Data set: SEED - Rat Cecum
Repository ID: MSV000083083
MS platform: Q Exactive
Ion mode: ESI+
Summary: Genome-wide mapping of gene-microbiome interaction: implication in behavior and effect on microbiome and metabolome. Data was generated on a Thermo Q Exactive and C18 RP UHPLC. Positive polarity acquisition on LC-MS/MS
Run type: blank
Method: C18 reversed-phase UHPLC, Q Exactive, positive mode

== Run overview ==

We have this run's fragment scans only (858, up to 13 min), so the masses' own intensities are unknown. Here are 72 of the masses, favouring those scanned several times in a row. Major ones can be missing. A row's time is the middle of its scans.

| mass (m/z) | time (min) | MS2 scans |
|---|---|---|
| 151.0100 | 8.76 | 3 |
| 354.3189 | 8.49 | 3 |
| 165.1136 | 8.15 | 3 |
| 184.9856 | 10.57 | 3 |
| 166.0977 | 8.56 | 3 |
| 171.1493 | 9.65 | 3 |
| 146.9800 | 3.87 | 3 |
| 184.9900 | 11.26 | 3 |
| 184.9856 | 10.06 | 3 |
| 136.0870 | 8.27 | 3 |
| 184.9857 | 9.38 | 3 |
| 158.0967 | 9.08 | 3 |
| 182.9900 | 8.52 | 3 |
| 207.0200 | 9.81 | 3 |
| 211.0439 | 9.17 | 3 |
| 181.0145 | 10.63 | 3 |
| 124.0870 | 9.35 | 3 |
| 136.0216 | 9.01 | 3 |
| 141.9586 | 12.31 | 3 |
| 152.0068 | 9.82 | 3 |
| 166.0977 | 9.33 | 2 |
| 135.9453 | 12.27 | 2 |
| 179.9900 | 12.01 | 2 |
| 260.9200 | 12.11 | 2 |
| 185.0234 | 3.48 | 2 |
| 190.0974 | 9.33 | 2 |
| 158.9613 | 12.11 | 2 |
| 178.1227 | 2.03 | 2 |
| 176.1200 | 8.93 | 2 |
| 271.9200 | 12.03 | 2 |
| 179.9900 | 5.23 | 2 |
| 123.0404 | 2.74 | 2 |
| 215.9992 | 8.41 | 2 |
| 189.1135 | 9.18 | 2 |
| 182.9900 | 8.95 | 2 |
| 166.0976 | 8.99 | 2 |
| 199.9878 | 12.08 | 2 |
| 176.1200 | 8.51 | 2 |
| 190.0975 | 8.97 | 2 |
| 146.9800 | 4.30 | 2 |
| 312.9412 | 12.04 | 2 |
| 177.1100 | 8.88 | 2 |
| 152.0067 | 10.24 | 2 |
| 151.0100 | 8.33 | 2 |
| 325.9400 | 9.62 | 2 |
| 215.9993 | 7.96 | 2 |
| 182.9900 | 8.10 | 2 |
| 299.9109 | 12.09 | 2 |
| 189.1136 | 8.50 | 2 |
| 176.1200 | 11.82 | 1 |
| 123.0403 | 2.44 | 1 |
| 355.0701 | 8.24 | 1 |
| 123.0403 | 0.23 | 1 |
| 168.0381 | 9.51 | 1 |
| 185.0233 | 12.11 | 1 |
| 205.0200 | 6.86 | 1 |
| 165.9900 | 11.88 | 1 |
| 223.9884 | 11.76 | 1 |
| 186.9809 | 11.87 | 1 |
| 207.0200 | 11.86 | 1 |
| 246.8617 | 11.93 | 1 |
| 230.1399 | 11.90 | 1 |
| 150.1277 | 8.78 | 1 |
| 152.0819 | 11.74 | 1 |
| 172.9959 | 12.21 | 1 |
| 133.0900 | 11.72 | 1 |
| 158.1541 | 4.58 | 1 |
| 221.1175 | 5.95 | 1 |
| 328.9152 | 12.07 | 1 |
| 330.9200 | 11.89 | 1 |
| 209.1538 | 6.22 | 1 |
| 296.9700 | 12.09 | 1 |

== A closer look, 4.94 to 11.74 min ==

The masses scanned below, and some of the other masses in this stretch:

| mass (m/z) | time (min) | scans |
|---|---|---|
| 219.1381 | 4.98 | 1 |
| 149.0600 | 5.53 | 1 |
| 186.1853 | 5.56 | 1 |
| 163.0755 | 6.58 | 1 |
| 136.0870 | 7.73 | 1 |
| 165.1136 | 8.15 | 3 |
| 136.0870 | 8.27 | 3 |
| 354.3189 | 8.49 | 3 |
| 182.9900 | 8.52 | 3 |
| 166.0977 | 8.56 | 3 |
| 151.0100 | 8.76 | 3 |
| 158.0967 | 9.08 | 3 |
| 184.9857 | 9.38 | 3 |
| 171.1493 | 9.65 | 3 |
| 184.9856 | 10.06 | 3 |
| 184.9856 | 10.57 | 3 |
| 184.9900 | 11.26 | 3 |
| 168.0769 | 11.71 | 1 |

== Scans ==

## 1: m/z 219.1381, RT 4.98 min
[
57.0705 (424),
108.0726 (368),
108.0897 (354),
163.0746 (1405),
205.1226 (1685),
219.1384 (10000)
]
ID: The ion is C14H19O2+.
Peak formulas, by exact mass:
219.1384: C14H19O2+ precursor
205.1226: C13H17O2+ loss of CH2
163.0746: C10H11O2+ loss of C4H8
57.0705: C4H9+

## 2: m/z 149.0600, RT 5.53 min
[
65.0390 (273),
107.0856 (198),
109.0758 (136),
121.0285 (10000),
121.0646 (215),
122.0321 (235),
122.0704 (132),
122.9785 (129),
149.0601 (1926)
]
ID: The ion is C9H9O2+.
Peak formulas, by exact mass:
149.0601: C9H9O2+ precursor
121.0285: C7H5O2+ loss of C2H4

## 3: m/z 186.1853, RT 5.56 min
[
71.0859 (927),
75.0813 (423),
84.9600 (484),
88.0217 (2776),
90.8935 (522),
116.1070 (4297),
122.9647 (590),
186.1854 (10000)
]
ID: Ion C11H24NO+, likely [M+H]+ of C11H23NO; structure open.
Chance of each structure for C11H23NO [M+H]+:
CCC(C)CNC(=O)C(C)C(C)C (in silico) (12%)
N-[(2S)-2-methylbutyl]hexanamide, CCCCCC(=O)NCC(C)CC (8%)
3-methyl-N-(2-methylbutyl)pentanamide, CCC(C)CNC(=O)CC(C)CC (8%)
N-pentylhexanamide, CCCCCNC(=O)CCCCC (7%)
not listed (65%)
Peak formulas, by exact mass:
186.1854: C11H24NO+ precursor
116.1070: C6H14NO+ loss of C5H10
75.0813: C4H11O+
71.0859: C5H11+

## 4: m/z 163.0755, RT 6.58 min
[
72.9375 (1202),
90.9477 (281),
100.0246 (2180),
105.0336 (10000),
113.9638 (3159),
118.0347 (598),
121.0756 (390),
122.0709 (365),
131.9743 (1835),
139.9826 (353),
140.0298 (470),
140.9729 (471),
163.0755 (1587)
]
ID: The ion is C10H11O2+.
Peak formulas, by exact mass:
163.0755: C10H11O2+ precursor
105.0336: C7H5O+ loss of C3H6O

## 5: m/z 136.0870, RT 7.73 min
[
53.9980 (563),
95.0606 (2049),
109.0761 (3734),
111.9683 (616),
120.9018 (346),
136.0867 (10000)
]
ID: The ion is C7H10N3+.
Chance of each structure for C7H11N3O [M+H-H2O]+:
N-Acetylhistamine, CC(=O)NCCc1c[nH]cn1 (16%)
not listed (84%)
Peak formulas, by exact mass:
136.0867: C7H10N3+ precursor
109.0761: C6H9N2+ loss of HCN
95.0606: C5H7N2+ loss of C2H3N

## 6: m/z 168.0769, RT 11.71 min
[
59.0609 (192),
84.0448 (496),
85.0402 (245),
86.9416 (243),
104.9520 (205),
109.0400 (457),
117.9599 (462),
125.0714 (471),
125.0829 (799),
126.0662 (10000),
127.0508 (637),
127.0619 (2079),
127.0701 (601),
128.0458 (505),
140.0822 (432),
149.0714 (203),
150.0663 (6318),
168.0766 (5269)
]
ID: The ion is C7H10N3O2+.
Peak formulas, by exact mass:
168.0766: C7H10N3O2+ precursor
150.0663: C7H8N3O+ loss of H2O
140.0822: C6H10N3O+ loss of CO
128.0458: C4H6N3O2+ loss of C3H4
127.0508: C5H7N2O2+ loss of C2H3N
126.0662: C5H8N3O+ loss of C2H2O
125.0714: C6H9N2O+ loss of HNCO
109.0400: C5H5N2O+ loss of C2H5NO
84.0448: C4H6NO+ loss of C3H4N2O

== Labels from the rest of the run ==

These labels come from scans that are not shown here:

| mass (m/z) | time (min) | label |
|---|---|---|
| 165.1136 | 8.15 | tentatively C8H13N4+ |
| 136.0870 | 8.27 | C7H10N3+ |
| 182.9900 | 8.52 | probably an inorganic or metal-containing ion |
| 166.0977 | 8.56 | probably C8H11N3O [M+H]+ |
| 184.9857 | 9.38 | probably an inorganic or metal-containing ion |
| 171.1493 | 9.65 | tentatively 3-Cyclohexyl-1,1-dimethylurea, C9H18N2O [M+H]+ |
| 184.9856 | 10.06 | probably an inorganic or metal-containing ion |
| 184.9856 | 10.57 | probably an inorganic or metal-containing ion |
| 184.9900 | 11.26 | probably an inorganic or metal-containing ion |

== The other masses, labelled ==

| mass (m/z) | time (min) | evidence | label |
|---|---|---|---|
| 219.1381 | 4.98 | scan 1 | C14H19O2+ |
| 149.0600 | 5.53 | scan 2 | C9H9O2+ |
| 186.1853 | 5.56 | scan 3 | probably C11H23NO [M+H]+ |
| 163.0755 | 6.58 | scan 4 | C10H11O2+ |
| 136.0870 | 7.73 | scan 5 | C7H10N3+ |
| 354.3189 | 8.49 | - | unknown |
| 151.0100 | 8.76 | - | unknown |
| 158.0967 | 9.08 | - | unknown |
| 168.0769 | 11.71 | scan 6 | C7H10N3O2+ |